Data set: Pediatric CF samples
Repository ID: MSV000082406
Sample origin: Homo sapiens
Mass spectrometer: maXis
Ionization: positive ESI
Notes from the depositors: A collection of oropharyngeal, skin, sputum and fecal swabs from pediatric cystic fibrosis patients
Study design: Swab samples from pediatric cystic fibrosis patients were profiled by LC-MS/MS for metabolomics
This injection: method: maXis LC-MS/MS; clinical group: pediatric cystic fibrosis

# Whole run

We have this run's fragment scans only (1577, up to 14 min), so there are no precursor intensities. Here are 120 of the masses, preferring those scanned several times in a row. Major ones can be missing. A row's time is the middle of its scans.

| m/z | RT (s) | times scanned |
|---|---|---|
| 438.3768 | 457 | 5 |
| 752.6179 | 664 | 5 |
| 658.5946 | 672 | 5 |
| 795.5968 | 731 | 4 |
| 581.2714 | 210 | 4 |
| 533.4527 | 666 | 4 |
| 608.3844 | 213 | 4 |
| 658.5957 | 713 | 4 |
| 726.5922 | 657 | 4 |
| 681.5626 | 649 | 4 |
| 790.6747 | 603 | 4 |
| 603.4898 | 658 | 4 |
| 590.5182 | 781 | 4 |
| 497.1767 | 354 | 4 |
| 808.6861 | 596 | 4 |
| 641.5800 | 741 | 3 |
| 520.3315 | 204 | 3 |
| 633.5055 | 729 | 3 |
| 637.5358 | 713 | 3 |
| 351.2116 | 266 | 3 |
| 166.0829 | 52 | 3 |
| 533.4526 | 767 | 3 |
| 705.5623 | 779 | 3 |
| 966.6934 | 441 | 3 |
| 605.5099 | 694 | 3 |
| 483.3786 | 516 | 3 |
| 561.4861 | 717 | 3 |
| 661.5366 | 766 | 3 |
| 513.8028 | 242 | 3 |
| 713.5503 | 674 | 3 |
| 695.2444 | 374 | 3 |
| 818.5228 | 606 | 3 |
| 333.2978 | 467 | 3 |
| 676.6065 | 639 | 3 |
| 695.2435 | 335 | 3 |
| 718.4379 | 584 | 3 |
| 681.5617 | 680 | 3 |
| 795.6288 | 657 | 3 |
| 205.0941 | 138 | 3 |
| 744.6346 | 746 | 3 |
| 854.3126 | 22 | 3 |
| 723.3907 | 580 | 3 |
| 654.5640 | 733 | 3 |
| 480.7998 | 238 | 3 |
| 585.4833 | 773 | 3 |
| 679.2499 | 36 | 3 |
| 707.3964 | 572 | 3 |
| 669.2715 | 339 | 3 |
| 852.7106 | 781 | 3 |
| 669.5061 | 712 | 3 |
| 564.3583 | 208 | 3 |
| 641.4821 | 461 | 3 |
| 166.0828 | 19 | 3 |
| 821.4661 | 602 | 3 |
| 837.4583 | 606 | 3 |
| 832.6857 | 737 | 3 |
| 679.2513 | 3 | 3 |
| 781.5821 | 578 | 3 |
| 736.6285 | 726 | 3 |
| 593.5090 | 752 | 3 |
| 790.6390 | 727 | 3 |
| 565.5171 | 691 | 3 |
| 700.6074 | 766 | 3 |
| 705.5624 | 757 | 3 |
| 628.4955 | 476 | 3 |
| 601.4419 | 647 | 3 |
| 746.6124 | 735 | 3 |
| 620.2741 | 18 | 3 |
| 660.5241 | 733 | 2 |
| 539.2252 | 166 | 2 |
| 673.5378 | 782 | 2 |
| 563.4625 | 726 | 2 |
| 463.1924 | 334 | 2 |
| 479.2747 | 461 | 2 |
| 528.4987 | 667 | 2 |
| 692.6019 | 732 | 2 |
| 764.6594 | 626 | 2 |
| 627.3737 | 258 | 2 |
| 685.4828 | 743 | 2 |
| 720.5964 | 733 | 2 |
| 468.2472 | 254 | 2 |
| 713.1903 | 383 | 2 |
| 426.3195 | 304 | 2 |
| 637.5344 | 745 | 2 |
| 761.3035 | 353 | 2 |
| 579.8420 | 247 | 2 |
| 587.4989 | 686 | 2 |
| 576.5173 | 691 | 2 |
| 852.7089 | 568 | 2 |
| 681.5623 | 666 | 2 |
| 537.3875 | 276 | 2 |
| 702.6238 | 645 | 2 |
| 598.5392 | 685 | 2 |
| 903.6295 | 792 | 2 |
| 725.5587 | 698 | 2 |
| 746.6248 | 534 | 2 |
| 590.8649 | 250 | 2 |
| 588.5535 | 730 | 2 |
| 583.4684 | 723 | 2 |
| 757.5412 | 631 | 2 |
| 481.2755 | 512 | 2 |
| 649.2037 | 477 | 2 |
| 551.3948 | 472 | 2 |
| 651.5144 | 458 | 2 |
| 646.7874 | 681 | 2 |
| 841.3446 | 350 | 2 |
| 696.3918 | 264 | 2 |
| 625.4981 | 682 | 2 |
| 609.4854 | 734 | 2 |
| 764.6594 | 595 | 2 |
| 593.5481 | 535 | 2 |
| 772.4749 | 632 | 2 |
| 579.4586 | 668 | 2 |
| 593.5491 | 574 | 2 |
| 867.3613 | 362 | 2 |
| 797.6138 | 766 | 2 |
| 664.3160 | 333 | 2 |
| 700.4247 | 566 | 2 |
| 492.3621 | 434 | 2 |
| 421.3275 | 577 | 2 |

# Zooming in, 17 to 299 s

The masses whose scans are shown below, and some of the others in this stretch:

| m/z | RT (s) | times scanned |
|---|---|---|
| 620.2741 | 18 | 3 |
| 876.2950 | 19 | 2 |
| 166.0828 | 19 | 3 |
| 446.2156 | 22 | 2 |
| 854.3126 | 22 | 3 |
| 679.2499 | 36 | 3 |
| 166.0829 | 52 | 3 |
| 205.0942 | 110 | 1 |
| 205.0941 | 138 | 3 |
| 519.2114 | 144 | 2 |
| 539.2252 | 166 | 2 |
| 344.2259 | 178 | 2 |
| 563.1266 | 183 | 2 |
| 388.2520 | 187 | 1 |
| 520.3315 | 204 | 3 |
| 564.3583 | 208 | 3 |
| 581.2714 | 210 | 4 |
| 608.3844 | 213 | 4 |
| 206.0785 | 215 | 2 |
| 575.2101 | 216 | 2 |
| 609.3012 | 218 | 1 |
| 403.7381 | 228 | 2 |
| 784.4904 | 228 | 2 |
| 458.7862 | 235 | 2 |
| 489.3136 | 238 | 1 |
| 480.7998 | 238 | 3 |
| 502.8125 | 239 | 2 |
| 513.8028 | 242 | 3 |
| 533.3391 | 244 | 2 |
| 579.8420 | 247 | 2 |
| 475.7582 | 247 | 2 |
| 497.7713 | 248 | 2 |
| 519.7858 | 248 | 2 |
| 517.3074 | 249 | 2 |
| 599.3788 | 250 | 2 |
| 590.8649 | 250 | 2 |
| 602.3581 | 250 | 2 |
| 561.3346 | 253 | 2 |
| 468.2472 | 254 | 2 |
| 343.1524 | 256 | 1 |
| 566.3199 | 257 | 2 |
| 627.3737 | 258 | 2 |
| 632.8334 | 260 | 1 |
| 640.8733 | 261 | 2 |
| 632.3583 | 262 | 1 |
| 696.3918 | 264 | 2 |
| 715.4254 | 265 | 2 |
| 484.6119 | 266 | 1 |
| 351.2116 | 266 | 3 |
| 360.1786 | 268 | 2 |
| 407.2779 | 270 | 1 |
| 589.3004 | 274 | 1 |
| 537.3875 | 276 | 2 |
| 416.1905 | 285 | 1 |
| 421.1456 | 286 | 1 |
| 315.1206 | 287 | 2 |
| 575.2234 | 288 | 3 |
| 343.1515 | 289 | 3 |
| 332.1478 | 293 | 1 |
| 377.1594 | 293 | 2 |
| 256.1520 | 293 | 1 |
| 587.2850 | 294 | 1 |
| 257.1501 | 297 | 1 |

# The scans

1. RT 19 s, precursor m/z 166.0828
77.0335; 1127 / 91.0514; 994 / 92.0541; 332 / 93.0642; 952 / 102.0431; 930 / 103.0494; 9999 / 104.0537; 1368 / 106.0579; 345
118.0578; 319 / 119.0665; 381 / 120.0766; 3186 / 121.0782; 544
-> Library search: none. No formula scored well. Neutral losses: CH2O2 to 120.0766. Fragments with one fitting formula: 103.0494 C3H7N2O2+.

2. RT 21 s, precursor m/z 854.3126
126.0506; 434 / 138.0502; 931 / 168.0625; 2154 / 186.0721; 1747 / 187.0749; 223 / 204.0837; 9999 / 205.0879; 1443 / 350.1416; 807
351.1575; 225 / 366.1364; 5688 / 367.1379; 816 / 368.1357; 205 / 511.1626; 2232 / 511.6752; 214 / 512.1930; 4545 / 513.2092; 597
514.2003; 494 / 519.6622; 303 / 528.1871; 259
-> The ion is C32H56NO25+. This scan alone may not settle the call.

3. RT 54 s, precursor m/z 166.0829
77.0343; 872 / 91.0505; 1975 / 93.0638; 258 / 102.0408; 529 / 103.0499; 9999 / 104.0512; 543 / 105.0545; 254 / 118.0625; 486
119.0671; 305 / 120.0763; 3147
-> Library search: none. No formula scored well. Neutral losses: C2H5NO2 to 91.0505. Fragments with one fitting formula: 103.0499 C3H7N2O2+.

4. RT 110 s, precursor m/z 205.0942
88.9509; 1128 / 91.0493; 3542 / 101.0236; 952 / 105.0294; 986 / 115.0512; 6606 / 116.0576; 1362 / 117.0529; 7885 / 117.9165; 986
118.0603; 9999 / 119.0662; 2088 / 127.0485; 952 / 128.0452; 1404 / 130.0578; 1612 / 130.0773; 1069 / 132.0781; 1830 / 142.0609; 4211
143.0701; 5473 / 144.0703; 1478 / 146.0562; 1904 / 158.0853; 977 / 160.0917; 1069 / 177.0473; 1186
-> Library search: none. No formula scored well. Fragments with one fitting formula: 143.0701 C7H11O3+.

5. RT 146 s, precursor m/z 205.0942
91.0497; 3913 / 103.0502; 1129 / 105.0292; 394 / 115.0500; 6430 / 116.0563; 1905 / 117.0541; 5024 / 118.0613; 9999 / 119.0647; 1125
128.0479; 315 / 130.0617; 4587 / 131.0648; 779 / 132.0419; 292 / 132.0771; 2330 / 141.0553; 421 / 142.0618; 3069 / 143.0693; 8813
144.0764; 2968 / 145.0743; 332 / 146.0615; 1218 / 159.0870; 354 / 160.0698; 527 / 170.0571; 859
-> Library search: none. No formula scored well. Neutral losses: C2H5NO2 to 130.0617. Fragments with one fitting formula: 115.0500 C4H7N2O2+, 103.0502 C3H7N2O2+.

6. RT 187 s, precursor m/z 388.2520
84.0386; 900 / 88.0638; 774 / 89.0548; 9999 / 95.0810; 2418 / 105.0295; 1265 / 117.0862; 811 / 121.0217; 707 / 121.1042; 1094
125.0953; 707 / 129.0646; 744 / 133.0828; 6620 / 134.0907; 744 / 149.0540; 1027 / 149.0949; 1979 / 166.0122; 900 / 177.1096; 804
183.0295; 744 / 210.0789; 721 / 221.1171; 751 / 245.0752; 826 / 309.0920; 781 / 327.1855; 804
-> Tentative composition C16H38NO9+. Much of the strong signal is not assigned to this ion.

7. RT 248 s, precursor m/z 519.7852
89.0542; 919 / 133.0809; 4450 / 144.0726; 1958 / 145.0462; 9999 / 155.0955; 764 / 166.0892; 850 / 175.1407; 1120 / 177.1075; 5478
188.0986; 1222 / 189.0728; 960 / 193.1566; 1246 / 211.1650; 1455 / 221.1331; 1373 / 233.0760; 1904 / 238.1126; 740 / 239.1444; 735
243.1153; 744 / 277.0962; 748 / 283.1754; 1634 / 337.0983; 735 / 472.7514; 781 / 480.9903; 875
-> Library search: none. No formula scored well.

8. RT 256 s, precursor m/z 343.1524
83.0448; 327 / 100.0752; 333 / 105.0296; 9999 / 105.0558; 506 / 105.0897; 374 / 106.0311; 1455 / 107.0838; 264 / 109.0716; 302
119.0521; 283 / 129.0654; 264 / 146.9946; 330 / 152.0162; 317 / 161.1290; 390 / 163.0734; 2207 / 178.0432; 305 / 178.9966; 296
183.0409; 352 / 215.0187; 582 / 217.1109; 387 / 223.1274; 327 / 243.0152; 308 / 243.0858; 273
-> The ion is C20H23O5+. Much of the strong signal is not assigned to this ion.

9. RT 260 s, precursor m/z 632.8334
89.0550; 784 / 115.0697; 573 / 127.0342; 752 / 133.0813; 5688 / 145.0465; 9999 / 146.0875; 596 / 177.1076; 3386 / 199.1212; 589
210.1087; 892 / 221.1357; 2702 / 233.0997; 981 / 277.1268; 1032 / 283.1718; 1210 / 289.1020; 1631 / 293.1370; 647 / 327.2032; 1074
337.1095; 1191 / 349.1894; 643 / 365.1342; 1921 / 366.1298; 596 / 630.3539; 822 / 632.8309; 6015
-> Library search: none. No formula scored well.

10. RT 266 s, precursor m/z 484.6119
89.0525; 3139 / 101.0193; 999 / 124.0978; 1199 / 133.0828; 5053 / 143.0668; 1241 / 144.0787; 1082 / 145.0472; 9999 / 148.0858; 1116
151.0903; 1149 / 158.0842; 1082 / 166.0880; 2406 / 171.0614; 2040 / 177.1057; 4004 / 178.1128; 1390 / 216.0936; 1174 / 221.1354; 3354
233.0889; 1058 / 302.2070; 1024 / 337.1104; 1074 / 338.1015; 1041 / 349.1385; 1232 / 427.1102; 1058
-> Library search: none. No formula scored well. Fragments with one fitting formula: 148.0858 C8H10N3+.

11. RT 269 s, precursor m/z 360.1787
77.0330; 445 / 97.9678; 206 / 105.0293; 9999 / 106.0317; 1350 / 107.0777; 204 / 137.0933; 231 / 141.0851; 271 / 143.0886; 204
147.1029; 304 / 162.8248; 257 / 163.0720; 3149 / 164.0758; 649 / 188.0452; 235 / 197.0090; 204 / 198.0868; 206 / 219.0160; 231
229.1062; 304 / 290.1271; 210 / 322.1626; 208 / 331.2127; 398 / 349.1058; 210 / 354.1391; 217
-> The ion is C20H26NO5+. This scan alone may not settle the call. Much of the strong signal is not assigned to this ion.

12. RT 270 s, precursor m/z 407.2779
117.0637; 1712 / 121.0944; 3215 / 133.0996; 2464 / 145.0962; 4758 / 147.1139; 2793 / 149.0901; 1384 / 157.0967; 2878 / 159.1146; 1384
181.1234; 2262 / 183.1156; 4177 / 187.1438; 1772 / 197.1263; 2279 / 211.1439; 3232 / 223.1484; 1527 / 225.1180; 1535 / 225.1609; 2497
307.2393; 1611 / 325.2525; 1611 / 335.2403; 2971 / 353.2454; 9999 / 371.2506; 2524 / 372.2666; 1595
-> Likely formula C24H38O5 ([M+H]+, ion C24H39O5+). Much of the strong signal is not assigned to this ion.

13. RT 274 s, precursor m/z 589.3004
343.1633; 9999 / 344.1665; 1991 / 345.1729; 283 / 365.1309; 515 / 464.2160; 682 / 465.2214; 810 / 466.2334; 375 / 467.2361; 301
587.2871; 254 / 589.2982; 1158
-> [M+H]+ of C33H40N4O6; best candidate, uncertain: C=CC1=C(C)C(CC2=NC(=Cc3[nH]c(CC4NC(=O)C(C)=C4CC)c(C)c3CCC(=O)O)C(CCC(=O)O)=C2C)NC1=O. Class: Tetrapyrroles and derivatives. This scan alone may not settle the call.
Ranked candidates for C33H40N4O6 [M+H]+:
- C=CC1=C(C)C(CC2=NC(=Cc3[nH]c(CC4NC(=O)C(C)=C4CC)c(C)c3CCC(=O)O)C(CCC(=O)O)=C2C)NC1=O (0.54)
- none of these (0.46)
Annotated peaks:
- 343.1633 C19H23N2O4+
- 464.2160 C26H30N3O5+
- 589.2982 C33H41N4O6+ precursor

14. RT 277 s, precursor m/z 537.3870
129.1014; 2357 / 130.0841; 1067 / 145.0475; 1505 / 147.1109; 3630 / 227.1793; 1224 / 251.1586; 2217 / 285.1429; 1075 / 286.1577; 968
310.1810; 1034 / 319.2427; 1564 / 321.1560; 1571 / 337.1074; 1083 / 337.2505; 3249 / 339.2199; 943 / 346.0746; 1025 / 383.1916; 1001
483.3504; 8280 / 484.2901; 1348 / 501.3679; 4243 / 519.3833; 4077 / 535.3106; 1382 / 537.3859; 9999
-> Likely formula C30H52N2O6 ([M+H]+, ion C30H53N2O6+).

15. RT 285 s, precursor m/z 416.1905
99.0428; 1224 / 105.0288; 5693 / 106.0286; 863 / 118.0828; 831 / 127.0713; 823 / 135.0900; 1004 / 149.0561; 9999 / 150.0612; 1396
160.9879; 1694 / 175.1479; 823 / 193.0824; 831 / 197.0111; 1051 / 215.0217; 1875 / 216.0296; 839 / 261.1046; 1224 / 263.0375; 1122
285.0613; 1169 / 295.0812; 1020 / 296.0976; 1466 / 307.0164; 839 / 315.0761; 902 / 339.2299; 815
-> Tentative composition C19H30NO9+. This scan alone may not settle the call. Much of the strong signal is not assigned to this ion.

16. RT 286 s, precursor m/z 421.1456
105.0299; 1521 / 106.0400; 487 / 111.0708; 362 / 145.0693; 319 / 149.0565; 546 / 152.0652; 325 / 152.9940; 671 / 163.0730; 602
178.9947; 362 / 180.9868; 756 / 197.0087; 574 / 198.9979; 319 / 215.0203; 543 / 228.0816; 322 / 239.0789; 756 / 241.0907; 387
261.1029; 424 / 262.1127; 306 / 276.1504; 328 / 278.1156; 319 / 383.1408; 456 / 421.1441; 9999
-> Tentative composition C19H26NaO9+. This scan alone may not settle the call.

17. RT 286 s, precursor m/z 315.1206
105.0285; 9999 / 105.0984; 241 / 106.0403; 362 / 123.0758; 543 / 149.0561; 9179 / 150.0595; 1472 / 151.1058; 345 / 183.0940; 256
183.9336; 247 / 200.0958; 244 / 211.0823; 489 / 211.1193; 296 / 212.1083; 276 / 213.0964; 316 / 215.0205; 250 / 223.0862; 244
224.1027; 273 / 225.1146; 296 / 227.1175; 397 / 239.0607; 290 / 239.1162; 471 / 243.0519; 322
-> The ion is C18H19O5+. Much of the strong signal is not assigned to this ion.

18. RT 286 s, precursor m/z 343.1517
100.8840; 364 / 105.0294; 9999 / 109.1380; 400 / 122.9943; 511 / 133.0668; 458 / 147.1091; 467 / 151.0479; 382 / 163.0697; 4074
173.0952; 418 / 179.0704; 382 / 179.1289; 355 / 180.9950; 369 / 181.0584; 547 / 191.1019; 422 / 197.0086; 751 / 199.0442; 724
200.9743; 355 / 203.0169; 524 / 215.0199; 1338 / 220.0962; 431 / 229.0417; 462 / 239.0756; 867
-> Tentative composition C20H23O5+. Much of the strong signal is not assigned to this ion.

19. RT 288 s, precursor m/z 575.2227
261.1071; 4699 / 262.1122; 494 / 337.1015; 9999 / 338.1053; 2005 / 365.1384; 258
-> Tentative composition C31H36NaO9+. This scan alone may not settle the call.

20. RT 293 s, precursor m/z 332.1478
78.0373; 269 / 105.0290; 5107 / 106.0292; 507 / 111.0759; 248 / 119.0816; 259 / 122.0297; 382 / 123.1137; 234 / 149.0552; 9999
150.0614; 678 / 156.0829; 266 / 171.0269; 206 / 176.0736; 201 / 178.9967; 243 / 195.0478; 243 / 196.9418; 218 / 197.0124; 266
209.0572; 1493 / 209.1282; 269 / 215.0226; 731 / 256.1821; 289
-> The ion is C18H22NO5+. This scan alone may not settle the call. Much of the strong signal is not assigned to this ion.

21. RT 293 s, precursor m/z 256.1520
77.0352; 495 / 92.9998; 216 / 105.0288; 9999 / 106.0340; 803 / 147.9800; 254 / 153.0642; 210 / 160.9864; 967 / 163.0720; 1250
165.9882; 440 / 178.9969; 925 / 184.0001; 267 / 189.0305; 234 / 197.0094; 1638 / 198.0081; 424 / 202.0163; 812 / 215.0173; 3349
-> Tentative composition C13H22NO4+. This scan alone may not settle the call. Much of the strong signal is not assigned to this ion.

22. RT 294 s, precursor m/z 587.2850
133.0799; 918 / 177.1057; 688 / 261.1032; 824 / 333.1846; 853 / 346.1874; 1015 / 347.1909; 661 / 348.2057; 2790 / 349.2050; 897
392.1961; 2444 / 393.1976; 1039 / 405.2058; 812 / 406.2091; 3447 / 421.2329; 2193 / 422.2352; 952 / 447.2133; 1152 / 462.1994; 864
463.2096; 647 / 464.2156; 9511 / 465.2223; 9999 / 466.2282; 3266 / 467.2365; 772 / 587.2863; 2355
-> Likely formula C33H38N4O6 ([M+H]+, ion C33H39N4O6+). Class: Tetrapyrroles and derivatives.
Ranked candidates for C33H38N4O6 [M+H]+:
- C=CC1=C(C)C(Cc2[nH]c(C=c3[nH]c(=CC4=NC(=O)C(C)C4=CC)c(C)c3CCC(=O)O)c(CCC(=O)O)c2C)NC1=O (0.22)
- none of these (0.78)
Annotated peaks:
- 333.1846 C23H25O2+
- 346.1874 C19H26N2O4+•
- 347.1909 C14H27N4O6+
- 348.2057 C22H26N3O+
- 392.1961 C23H26N3O3+
- 406.2091 C21H30N2O6+•
- 421.2329 C22H33N2O6+
- 462.1994 C26H28N3O5+
- 463.2096 C28H31O6+
- 464.2156 C26H30N3O5+
- 465.2223 C26H31N3O5+•
- 587.2863 C33H39N4O6+ precursor

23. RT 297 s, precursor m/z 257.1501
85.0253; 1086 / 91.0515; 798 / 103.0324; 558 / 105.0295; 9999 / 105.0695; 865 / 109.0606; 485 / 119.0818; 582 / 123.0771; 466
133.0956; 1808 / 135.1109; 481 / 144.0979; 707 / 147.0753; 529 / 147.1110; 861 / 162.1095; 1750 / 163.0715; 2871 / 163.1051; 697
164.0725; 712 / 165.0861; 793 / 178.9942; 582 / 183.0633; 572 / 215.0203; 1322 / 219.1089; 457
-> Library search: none. No formula scored well. Fragments with one fitting formula: 147.0753 C5H11N2O3+, 105.0695 C8H9+.

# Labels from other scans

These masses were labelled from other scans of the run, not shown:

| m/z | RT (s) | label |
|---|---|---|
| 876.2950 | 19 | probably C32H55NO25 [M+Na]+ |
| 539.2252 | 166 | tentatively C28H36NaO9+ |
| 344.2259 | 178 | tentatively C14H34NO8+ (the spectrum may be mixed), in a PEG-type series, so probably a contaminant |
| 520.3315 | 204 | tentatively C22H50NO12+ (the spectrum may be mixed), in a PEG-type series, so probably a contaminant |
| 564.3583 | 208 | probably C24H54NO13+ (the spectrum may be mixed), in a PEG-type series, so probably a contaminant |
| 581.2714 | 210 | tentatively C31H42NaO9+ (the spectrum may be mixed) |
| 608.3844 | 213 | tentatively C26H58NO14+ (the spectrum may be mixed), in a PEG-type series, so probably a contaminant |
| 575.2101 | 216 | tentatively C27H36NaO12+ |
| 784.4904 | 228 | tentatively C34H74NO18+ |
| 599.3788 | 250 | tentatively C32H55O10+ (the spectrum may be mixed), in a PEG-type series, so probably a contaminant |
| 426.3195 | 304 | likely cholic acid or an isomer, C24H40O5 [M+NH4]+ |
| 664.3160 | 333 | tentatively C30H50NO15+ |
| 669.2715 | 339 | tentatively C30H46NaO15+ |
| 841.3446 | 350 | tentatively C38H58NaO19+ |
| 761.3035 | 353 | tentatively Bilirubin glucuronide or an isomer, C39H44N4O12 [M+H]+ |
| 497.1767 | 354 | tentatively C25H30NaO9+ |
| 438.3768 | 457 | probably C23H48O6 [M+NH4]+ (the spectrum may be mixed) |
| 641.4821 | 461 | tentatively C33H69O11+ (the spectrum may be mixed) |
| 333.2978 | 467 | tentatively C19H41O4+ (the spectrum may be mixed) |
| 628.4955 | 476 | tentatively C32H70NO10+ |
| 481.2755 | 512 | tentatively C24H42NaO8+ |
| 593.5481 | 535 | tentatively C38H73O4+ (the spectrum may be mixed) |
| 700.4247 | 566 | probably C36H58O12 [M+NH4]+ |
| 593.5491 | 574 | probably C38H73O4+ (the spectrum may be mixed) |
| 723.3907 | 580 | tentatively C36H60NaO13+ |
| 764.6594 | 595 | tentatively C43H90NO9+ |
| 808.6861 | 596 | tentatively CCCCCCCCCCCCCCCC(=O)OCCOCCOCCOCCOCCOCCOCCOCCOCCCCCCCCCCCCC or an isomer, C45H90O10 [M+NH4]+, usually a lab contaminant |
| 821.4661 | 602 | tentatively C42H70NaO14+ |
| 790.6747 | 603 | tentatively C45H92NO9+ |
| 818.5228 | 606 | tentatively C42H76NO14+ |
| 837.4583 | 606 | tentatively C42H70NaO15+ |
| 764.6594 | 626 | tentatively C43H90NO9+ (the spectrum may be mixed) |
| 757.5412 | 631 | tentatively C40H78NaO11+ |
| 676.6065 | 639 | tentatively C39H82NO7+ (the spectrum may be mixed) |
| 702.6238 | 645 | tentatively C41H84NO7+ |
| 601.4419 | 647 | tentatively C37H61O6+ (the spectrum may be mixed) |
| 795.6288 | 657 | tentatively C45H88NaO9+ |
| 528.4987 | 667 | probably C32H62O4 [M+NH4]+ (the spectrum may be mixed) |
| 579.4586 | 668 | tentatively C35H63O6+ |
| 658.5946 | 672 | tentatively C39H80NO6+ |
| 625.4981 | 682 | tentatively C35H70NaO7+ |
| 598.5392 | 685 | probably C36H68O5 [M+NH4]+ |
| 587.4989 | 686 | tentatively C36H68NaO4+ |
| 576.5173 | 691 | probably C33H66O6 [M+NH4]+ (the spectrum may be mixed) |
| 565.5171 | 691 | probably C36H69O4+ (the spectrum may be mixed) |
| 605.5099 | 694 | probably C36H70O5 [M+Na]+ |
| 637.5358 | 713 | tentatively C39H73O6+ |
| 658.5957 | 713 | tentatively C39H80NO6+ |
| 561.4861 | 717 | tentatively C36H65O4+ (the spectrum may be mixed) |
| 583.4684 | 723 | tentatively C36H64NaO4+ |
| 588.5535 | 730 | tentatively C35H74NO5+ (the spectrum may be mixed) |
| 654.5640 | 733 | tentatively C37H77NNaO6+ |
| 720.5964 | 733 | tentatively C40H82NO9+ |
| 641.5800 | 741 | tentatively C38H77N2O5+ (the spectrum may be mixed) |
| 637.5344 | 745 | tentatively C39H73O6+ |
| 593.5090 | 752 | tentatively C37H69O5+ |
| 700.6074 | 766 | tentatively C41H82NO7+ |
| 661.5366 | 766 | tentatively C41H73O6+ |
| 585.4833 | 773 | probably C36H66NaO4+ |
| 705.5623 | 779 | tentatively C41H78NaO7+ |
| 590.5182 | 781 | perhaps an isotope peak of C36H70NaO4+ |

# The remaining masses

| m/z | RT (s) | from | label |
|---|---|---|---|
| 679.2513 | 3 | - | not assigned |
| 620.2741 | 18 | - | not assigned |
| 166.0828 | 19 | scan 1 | not assigned |
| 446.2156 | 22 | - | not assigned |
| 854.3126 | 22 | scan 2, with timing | probably [M+H]+ of the molecule that gives 876.2950 (C32H55NO25) |
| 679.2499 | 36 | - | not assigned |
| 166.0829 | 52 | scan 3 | not assigned |
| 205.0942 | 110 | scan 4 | not assigned |
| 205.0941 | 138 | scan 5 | not assigned |
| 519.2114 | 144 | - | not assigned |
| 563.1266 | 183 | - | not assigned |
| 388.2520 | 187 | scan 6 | tentatively C16H38NO9+ (the spectrum may be mixed), in a PEG-type series, so probably a contaminant |
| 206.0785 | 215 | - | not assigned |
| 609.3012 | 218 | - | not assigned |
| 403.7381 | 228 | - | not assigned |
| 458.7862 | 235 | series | probably a PEG-type polymer or detergent, one of a series with steps of C2H4O |
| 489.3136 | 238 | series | probably a PEG-type polymer or detergent, one of a series with steps of C2H4O |
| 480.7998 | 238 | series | probably a PEG-type polymer or detergent, one of a series with steps of C2H4O |
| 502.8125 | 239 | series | probably a PEG-type polymer or detergent, one of a series with steps of C2H4O |
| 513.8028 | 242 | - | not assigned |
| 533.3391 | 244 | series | probably a PEG-type polymer or detergent, one of a series with steps of C2H4O |
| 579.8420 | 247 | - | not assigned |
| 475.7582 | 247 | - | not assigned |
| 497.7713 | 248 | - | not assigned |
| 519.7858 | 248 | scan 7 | not assigned |
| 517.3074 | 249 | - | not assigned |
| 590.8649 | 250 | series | probably a PEG-type polymer or detergent, one of a series with steps of C2H4O |
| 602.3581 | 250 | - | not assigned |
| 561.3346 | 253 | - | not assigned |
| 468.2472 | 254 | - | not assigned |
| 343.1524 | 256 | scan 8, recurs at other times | probably C20H23O5+ (the spectrum may be mixed) (perhaps background, or a peak's tail) |
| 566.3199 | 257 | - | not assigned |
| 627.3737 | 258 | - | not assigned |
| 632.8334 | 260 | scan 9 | not assigned |
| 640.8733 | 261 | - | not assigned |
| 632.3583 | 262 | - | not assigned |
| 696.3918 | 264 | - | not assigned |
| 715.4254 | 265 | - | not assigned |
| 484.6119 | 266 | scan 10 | not assigned |
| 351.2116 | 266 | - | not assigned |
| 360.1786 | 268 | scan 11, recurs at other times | probably C20H26NO5+ (the spectrum may be mixed) (perhaps background, or a peak's tail) |
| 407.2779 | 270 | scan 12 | probably C24H38O5 [M+H]+ (the spectrum may be mixed) |
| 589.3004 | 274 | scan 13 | tentatively C=CC1=C(C)C(CC2=NC(=Cc3[nH]c(CC4NC(=O)C(C)=C4CC)c(C)c3CCC(=O)O)C(CCC(=O)O)=C2C)NC1=O, C33H40N4O6 [M+H]+ |
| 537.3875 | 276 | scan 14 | probably C30H52N2O6 [M+H]+ |
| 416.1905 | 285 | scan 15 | tentatively C19H30NO9+ (the spectrum may be mixed) |
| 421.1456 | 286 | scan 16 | tentatively C19H26NaO9+ |
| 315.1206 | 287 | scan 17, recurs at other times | probably C18H19O5+ (the spectrum may be mixed) (perhaps background, or a peak's tail) |
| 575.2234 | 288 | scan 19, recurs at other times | tentatively C31H36NaO9+ (perhaps background, or a peak's tail) |
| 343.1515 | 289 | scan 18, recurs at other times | tentatively C20H23O5+ (the spectrum may be mixed) (perhaps background, or a peak's tail) |
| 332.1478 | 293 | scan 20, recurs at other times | probably C18H22NO5+ (the spectrum may be mixed) (perhaps background, or a peak's tail) |
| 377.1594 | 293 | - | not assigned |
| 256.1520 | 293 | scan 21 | tentatively C13H22NO4+ (the spectrum may be mixed) |
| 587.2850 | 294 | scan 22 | probably C33H38N4O6 [M+H]+ |
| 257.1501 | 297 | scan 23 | not assigned |
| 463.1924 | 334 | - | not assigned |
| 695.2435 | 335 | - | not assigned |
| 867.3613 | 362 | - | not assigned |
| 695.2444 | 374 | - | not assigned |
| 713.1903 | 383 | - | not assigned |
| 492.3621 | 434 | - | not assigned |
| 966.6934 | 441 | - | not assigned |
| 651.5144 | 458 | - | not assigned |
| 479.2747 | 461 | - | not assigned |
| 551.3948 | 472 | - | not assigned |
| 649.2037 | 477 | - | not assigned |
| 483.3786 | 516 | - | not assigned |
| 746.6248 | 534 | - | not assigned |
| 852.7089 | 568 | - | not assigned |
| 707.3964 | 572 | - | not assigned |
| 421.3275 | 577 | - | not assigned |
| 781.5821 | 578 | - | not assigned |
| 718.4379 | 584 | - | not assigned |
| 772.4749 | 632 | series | probably a PEG-type polymer or detergent, one of a series with steps of C2H4O |
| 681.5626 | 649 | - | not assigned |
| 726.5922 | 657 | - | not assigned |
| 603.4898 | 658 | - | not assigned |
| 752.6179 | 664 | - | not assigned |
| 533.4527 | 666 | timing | probably [M+Na]+ of the molecule that gives 528.4987 (C32H62O4) |
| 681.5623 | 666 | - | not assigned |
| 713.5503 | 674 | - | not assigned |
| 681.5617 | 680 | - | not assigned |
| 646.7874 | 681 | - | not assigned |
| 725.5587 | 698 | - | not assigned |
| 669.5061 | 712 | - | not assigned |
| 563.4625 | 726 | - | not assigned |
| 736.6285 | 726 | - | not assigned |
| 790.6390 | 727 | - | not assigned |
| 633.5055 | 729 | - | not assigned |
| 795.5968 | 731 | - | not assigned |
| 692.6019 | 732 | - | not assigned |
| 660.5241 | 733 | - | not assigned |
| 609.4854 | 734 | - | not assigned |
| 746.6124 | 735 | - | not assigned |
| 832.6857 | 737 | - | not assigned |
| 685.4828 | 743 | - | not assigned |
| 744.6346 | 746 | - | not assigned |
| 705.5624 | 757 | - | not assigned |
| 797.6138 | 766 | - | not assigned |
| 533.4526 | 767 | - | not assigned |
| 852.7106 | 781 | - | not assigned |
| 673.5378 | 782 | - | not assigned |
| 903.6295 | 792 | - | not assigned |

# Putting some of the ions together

- At 19 s, 2 masses probably come from one molecule, C32H55NO25: 876.2950 [M+Na]+ and 854.3126 [M+H]+.
- At 667 s, 2 masses probably come from one molecule, C32H62O4: 528.4987 [M+NH4]+ and 533.4527 [M+Na]+.